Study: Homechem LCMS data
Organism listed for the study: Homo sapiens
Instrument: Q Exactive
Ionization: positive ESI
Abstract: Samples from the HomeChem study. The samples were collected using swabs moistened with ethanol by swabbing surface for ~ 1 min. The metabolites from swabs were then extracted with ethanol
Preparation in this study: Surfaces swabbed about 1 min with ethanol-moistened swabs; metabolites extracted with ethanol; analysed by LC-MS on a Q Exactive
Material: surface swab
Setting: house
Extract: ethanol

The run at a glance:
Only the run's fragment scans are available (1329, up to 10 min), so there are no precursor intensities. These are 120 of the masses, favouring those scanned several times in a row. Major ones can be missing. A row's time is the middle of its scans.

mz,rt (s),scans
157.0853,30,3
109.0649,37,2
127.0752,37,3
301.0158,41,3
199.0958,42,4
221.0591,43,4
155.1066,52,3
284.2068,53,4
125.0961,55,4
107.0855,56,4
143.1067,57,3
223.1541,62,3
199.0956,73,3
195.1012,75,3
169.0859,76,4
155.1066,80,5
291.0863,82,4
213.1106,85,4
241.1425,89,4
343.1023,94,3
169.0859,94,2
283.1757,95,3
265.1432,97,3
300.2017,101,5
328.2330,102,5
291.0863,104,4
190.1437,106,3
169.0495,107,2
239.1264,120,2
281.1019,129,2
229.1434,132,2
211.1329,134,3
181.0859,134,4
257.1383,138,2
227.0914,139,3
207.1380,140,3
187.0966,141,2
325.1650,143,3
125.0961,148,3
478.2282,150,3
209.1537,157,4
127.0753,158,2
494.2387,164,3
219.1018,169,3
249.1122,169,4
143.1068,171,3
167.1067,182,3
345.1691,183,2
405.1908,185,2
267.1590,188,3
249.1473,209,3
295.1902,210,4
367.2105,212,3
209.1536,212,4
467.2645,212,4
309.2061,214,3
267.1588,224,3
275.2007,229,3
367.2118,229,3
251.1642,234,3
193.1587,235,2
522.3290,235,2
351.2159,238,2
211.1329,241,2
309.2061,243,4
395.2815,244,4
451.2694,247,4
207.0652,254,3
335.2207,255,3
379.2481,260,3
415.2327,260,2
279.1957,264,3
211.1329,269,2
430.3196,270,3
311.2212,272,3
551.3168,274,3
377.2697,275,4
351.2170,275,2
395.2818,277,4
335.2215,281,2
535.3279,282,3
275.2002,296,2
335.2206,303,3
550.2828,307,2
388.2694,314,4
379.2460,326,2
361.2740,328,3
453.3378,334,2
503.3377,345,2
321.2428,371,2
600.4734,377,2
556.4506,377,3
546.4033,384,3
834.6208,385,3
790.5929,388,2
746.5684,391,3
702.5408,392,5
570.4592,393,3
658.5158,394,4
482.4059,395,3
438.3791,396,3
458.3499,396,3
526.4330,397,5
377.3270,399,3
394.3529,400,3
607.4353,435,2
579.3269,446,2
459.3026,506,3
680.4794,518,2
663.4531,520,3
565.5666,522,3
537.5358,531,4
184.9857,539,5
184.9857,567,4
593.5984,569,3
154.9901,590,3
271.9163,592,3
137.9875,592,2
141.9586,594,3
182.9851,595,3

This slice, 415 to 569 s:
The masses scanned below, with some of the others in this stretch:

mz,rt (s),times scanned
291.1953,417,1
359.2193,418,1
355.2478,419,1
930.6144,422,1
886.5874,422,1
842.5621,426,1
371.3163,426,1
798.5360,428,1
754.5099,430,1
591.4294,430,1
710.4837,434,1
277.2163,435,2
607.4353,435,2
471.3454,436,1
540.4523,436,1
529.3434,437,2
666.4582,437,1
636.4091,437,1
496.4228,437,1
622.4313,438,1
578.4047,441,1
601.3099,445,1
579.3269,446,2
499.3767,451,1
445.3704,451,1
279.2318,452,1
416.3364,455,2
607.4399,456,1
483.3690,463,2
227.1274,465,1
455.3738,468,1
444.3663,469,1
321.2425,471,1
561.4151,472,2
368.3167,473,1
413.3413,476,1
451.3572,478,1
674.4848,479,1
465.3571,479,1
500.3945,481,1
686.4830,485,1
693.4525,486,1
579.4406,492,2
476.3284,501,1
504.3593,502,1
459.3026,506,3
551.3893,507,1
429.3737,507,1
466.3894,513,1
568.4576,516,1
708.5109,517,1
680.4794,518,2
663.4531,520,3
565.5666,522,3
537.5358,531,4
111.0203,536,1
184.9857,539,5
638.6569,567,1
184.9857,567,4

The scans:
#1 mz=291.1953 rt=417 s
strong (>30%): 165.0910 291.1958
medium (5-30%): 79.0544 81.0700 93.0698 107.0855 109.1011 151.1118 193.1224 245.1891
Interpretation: Ion formula C18H27O3+; adduct and structure open.
Peak formulas, by exact mass: 79.0544 C6H7+ | 81.0700 C6H9+ | 93.0698 C7H9+ | 107.0855 C8H11+ | 109.1011 C8H13+ | 151.1118 C10H15O+ | 165.0910 C10H13O2+ | 193.1224 C12H17O2+ loss of C6H10O | 245.1891 C17H25O+ loss of CH2O2 | 291.1958 C18H27O3+ (precursor)

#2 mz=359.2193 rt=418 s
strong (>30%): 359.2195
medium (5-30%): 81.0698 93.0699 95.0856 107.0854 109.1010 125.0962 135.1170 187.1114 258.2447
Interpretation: Best ion formula, uncertain: C20H32NaO4+.
Peak formulas, by exact mass: 81.0698 C6H9+ | 93.0699 C7H9+ | 95.0856 C7H11+ | 107.0854 C8H11+ | 109.1010 C8H13+ | 125.0962 C8H13O+ | 135.1170 C10H15+ | 187.1114 C13H15O+ | 359.2195 C20H32NaO4+ (precursor)

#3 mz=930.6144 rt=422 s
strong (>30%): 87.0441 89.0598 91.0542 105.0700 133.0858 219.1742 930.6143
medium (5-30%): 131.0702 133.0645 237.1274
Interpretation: Ion C49H88NO15+, likely [M+NH4]+ of C49H84O15; structure open.
Peak formulas, by exact mass: 87.0441 C4H7O2+ | 89.0598 C4H9O2+ | 91.0542 C7H7+ | 105.0700 C8H9+ | 131.0702 C6H11O3+ | 133.0645 C9H9O+ | 133.0858 C6H13O3+ | 219.1742 C15H23O+ | 237.1274 C17H17O+ | 930.6143 C49H88NO15+ (precursor)

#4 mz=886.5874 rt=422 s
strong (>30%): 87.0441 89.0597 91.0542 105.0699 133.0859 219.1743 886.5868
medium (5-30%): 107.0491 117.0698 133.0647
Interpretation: Ion C47H84NO14+, likely [M+NH4]+ of C47H80O14; structure open.
Peak formulas, by exact mass: 87.0441 C4H7O2+ | 91.0542 C7H7+ | 105.0699 C8H9+ | 107.0491 C7H7O+ | 117.0698 C9H9+ | 133.0647 C9H9O+ | 219.1743 C15H23O+ | 886.5868 C47H84NO14+ (precursor)

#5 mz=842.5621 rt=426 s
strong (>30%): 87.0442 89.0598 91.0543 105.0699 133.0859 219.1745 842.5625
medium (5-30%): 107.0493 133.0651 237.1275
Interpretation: Ion C45H80NO13+, likely [M+NH4]+ of C45H76O13; structure open.
Peak formulas, by exact mass: 87.0442 C4H7O2+ | 91.0543 C7H7+ | 105.0699 C8H9+ | 107.0493 C7H7O+ | 133.0651 C9H9O+ | 219.1745 C15H23O+ | 237.1275 C17H17O+ | 842.5625 C45H80NO13+ (precursor)

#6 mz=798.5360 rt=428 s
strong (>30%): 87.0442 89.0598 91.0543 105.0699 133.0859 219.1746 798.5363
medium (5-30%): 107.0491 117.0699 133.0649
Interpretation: Low-mass fragments fit 133.0859 C6H13O3+, 117.0699 C9H9+, 107.0491 C7H7O+, 105.0699 C8H9+, 91.0543 C7H7+, 89.0598 C4H9O2+, 87.0442 C4H7O2+. Often a marker: 133.0859 (polyethylene glycol unit), 91.0543 (benzyl or tropylium), 89.0598 (polyethylene glycol unit); isomers are possible.

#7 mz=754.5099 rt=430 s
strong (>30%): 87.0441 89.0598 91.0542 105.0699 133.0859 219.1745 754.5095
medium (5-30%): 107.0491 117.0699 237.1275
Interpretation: Ion C41H72NO11+, likely [M+NH4]+ of C41H68O11; structure open.
Peak formulas, by exact mass: 87.0441 C4H7O2+ | 91.0542 C7H7+ | 105.0699 C8H9+ | 107.0491 C7H7O+ | 117.0699 C9H9+ | 219.1745 C15H23O+ | 237.1275 C17H17O+ | 754.5095 C41H72NO11+ (precursor)

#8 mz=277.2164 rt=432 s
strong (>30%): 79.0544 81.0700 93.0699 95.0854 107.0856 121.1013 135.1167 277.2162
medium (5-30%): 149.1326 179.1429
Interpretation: Ion formula C18H29O2+; adduct and structure open.
Peak formulas, by exact mass: 79.0544 C6H7+ | 81.0700 C6H9+ | 93.0699 C7H9+ | 95.0854 C7H11+ | 107.0856 C8H11+ | 121.1013 C9H13+ | 135.1167 C10H15+ | 149.1326 C11H17+ | 179.1429 C12H19O+ loss of C6H10O | 277.2162 C18H29O2+ (precursor)

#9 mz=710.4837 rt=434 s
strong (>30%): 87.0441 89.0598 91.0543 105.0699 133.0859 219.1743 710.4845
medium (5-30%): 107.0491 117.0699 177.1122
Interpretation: Best ion formula, uncertain: C39H68NO10+.
Peak formulas, by exact mass: 87.0441 C4H7O2+ | 91.0543 C7H7+ | 105.0699 C8H9+ | 107.0491 C7H7O+ | 117.0699 C9H9+ | 219.1743 C15H23O+ | 710.4845 C39H68NO10+ (precursor)

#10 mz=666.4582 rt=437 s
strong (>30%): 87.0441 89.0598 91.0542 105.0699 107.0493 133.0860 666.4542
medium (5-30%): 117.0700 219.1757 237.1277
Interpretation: Best ion formula, uncertain: C37H64NO9+.
Peak formulas, by exact mass: 87.0441 C4H7O2+ | 91.0542 C7H7+ | 105.0699 C8H9+ | 107.0493 C7H7O+ | 117.0700 C9H9+ | 237.1277 C17H17O+ | 666.4542 C37H64NO9+ (precursor)

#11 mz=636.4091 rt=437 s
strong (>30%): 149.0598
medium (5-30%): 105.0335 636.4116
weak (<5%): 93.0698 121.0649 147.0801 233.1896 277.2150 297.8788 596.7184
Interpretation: Ion C35H58NO9+, likely [M+NH4]+ of C35H54O9; structure open.
Peak formulas, by exact mass: 105.0335 C7H5O+ | 149.0598 C9H9O2+ | 636.4116 C35H58NO9+ (precursor)
Ranked candidates for C35H54O9 [M+NH4]+: CC(C)(C)CC(C)(C)c1ccc(OCCOCCOCCOCCOCCOCCOCCOC(=O)c2ccccc2)cc1 (in silico): 0.17 | CCCCCCCCc1ccc(OCCOCCOCCOCCOCCOCCOCCOC(=O)c2ccccc2)cc1: 0.04 | none of these: 0.79

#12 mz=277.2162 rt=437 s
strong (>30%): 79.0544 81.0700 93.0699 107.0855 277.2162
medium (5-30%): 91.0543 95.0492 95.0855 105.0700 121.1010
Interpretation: Ion formula C18H29O2+; adduct and structure open.
Peak formulas, by exact mass: 79.0544 C6H7+ | 81.0700 C6H9+ | 91.0543 C7H7+ | 93.0699 C7H9+ | 95.0492 C6H7O+ | 95.0855 C7H11+ | 105.0700 C8H9+ | 107.0855 C8H11+ | 121.1010 C9H13+ | 277.2162 C18H29O2+ (precursor)

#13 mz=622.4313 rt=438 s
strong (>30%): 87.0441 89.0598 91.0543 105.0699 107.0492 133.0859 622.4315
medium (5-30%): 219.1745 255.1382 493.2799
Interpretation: Ranked ion formulas (unconfirmed): C35H60NO8+ 0.85. Assuming C35H60NO8+: fragment formulas: 493.2799 C27H41O8+, 255.1382 C17H19O2+, 219.1745 C15H23O+, 107.0492 C7H7O+, 105.0699 C8H9+, 91.0543 C7H7+, 87.0441 C4H7O2+.

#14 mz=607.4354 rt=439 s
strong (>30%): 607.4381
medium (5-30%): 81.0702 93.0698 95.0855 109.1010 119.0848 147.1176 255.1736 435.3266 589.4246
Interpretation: Ion formula C39H59O5+; adduct and structure open.
Peak formulas, by exact mass: 81.0702 C6H9+ | 93.0698 C7H9+ | 95.0855 C7H11+ | 109.1010 C8H13+ | 119.0848 C9H11+ | 147.1176 C11H15+ | 255.1736 C18H23O+ | 435.3266 C30H43O2+ | 589.4246 C39H57O4+ loss of H2O | 607.4381 C39H59O5+ (precursor)
Ranked candidates for C39H58O5 [M+H]+: CCCC1C2(O)CC(O)C3C4(C)CCC5(C)C6CC(C)(C(=O)O)CCC6(C)CCC5(C)C4CCC13C(Cc1ccccc1)O2: 0.07 | CC12CCC#CC(O)C3(CC1)C(O)CC1(C)C(=CC(=O)C4C5(C6CCCCC6)CCC(O)C(C)(CCO)C5CCC41C)C3C2 (in silico): 0.06 | none of these: 0.87

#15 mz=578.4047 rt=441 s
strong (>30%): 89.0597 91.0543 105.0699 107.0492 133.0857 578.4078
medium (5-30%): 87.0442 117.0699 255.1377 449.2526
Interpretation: Ion C33H56NO7+, likely [M+NH4]+ of C33H52O7; structure open.
Peak formulas, by exact mass: 87.0442 C4H7O2+ | 91.0543 C7H7+ | 105.0699 C8H9+ | 107.0492 C7H7O+ | 117.0699 C9H9+ | 255.1377 C17H19O2+ | 449.2526 C25H37O7+ | 578.4078 C33H56NO7+ (precursor)

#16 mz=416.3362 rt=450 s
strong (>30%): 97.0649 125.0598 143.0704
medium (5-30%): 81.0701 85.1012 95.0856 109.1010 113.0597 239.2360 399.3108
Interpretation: Ion C23H46NO5+, likely [M+NH4]+ of C23H42O5; structure open. Class: Fatty Acyls.
Peak formulas, by exact mass: 81.0701 C6H9+ | 85.1012 C6H13+ | 95.0856 C7H11+ | 97.0649 C6H9O+ | 109.1010 C8H13+ | 113.0597 C6H9O2+ | 125.0598 C7H9O2+ | 143.0704 C7H11O3+ | 239.2360 C16H31O+ | 399.3108 C23H43O5+ loss of NH3

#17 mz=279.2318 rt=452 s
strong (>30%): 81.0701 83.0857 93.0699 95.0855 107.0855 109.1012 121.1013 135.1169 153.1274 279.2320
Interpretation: Ion formula C18H31O2+; adduct and structure open.
Peak formulas, by exact mass: 81.0701 C6H9+ | 83.0857 C6H11+ | 93.0699 C7H9+ | 95.0855 C7H11+ | 107.0855 C8H11+ | 109.1012 C8H13+ | 121.1013 C9H13+ | 135.1169 C10H15+ | 153.1274 C10H17O+ | 279.2320 C18H31O2+ (precursor)

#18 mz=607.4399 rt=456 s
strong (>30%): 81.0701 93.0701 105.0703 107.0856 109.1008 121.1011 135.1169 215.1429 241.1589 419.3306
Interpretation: Low-mass fragments fit 135.1169 C10H15+, 121.1011 C9H13+, 109.1008 C8H13+, 107.0856 C8H11+, 105.0703 C8H9+, 93.0701 C7H9+, 81.0701 C6H9+.

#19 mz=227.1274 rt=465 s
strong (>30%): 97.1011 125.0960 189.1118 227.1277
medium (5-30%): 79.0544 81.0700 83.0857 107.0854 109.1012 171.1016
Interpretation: Ion formula C12H19O4+; adduct and structure open.
Peak formulas, by exact mass: 79.0544 C6H7+ | 81.0700 C6H9+ | 83.0857 C6H11+ | 97.1011 C7H13+ | 107.0854 C8H11+ | 109.1012 C8H13+ | 125.0960 C8H13O+ | 171.1016 C9H15O3+ loss of C3H4O | 189.1118 C9H17O4+ loss of C3H2 | 227.1277 C12H19O4+ (precursor)

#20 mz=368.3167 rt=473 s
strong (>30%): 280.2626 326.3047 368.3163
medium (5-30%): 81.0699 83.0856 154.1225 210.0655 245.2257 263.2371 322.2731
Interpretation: Best ion formula, uncertain: C22H42NO3+.
Peak formulas, by exact mass: 81.0699 C6H9+ | 83.0856 C6H11+ | 154.1225 C9H16NO+ | 263.2371 C18H31O+ | 280.2626 C18H34NO+ loss of C4H8O2 | 322.2731 C20H36NO2+ loss of C2H6O | 326.3047 C20H40NO2+ loss of C2H2O | 368.3163 C22H42NO3+ (precursor)

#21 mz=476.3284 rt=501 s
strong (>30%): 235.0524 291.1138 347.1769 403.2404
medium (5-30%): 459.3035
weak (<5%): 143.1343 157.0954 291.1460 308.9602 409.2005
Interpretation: Tentatively bis(2,4-ditert-butylphenyl) hydrogen phosphite, CC(C)(C)c1ccc(OP(O)Oc2ccc(C(C)(C)C)cc2C(C)(C)C)c(C(C)(C)C)c1 (C28H43O3P, [M+NH4]+).
Peak formulas, by exact mass: 235.0524 C12H12O3P+ | 291.1138 C16H20O3P+ | 347.1769 C20H28O3P+ | 403.2404 C24H36O3P+ loss of C4H11N | 459.3035 C28H44O3P+ loss of NH3
Ranked candidates for C28H43O3P [M+NH4]+: bis(2,4-ditert-butylphenyl) hydrogen phosphite, CC(C)(C)c1ccc(OP(O)Oc2ccc(C(C)(C)C)cc2C(C)(C)C)c(C(C)(C)C)c1: 0.56 | none of these: 0.44

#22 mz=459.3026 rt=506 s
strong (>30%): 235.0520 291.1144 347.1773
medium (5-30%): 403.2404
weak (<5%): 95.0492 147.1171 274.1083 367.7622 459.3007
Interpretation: Elutes with scan 21, and the two masses fit one molecule, C28H43O3P, as [M+NH4]+ there and [M+H]+ here. That would make the ion C28H44O3P+.
Peak formulas, by exact mass: 235.0520 C12H12O3P+ | 291.1144 C16H20O3P+ | 347.1773 C20H28O3P+ | 403.2404 C24H36O3P+ loss of C4H8 | 459.3007 C28H44O3P+ (precursor)
Ranked candidates for C28H43O3P [M+H]+: bis(2,4-ditert-butylphenyl) hydrogen phosphite, CC(C)(C)c1ccc(OP(O)Oc2ccc(C(C)(C)C)cc2C(C)(C)C)c(C(C)(C)C)c1: 0.49 | bis(3,5-ditert-butylphenyl) hydrogen phosphite, CC(C)(C)c1cc(OP(O)Oc2cc(C(C)(C)C)cc(C(C)(C)C)c2)cc(C(C)(C)C)c1: 0.03 | bis(3,4-ditert-butylphenyl) hydrogen phosphite, CC(C)(C)c1ccc(OP(O)Oc2ccc(C(C)(C)C)c(C(C)(C)C)c2)cc1C(C)(C)C: 0.03 | none of these: 0.45

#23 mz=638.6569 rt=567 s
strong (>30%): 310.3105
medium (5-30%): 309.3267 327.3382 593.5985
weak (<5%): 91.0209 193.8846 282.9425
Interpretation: Mass differences fit C2H7N to 593.5985. Ranked ion formulas (unconfirmed): C40H84N3O2+ 0.18.

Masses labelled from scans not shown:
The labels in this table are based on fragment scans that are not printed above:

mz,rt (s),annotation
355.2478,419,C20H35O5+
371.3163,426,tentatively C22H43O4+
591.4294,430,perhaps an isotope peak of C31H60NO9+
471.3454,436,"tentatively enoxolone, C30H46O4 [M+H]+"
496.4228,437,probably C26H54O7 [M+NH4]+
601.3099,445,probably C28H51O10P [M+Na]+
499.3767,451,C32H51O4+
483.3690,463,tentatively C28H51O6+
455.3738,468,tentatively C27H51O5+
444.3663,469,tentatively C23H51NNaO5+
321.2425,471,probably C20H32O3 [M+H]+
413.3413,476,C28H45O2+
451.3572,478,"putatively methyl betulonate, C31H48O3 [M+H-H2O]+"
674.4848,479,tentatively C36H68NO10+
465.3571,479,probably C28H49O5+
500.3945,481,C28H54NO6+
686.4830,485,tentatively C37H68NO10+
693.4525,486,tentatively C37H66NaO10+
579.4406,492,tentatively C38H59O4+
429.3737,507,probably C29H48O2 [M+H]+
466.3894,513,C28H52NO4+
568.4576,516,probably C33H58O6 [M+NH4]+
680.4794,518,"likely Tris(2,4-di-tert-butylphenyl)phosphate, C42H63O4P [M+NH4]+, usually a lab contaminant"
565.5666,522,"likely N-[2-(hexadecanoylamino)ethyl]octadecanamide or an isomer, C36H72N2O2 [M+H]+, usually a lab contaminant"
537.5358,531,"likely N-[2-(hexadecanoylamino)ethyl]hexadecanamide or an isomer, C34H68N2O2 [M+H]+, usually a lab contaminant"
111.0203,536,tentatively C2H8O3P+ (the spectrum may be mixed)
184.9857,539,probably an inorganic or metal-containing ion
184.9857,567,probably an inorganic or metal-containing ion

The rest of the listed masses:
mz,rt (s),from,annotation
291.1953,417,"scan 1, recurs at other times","C18H27O3+ (perhaps background, or a peak's tail)"
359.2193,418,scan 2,tentatively C20H32NaO4+
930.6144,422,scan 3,"probably C49H84O15 [M+NH4]+, in a PEG-type series, so probably a contaminant"
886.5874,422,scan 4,"probably C47H80O14 [M+NH4]+, in a PEG-type series, so probably a contaminant"
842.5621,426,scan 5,"probably C45H76O13 [M+NH4]+, in a PEG-type series, so probably a contaminant"
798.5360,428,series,"likely an ethoxylated polymer, one of a series 44.026 Da apart in neutral mass"
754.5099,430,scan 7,"probably C41H68O11 [M+NH4]+, in a PEG-type series, so probably a contaminant"
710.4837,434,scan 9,"tentatively C39H68NO10+, in a PEG-type series, so probably a contaminant"
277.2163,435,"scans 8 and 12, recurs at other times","C18H29O2+ (perhaps background, or a peak's tail)"
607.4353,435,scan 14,C39H59O5+
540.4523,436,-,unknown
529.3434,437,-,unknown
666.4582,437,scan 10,"tentatively C37H64NO9+, in a PEG-type series, so probably a contaminant"
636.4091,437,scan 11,probably C35H54O9 [M+NH4]+
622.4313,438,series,"likely an ethoxylated polymer, one of a series 44.026 Da apart in neutral mass"
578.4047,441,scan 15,"probably C33H52O7 [M+NH4]+, in a PEG-type series, so probably a contaminant"
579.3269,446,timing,probably [M+H]+ of the molecule that gives 601.3099 (C28H51O10P)
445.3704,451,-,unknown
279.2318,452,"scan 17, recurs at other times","C18H31O2+ (perhaps background, or a peak's tail)"
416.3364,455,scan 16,probably C23H42O5 [M+NH4]+
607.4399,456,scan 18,unknown
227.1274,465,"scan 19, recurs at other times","C12H19O4+ (perhaps background, or a peak's tail)"
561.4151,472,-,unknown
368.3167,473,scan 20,tentatively C22H42NO3+
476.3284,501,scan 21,"tentatively bis(2,4-ditert-butylphenyl) hydrogen phosphite, C28H43O3P [M+NH4]+, usually a lab contaminant"
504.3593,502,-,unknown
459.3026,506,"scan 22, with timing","probably [M+H]+ of the molecule that gives 476.3284 (C28H43O3P), usually a lab contaminant"
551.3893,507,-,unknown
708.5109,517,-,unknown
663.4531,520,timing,"probably [M+H]+ of the molecule that gives 680.4794 (likely Tris(2,4-di-tert-butylphenyl)phosphate), usually a lab contaminant"
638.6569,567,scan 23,unknown

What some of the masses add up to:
- At 445 s, 2 masses probably come from one molecule, C28H51O10P: 601.3099 [M+Na]+ and 579.3269 [M+H]+.
- At 501 s, 2 masses probably come from one molecule, tentatively bis(2,4-ditert-butylphenyl) hydrogen phosphite (C28H43O3P), usually a lab contaminant: 476.3284 [M+NH4]+ and 459.3026 [M+H]+.
- At 518 s, 2 masses probably come from one molecule, likely Tris(2,4-di-tert-butylphenyl)phosphate (C42H63O4P), usually a lab contaminant: 680.4794 [M+NH4]+ and 663.4531 [M+H]+.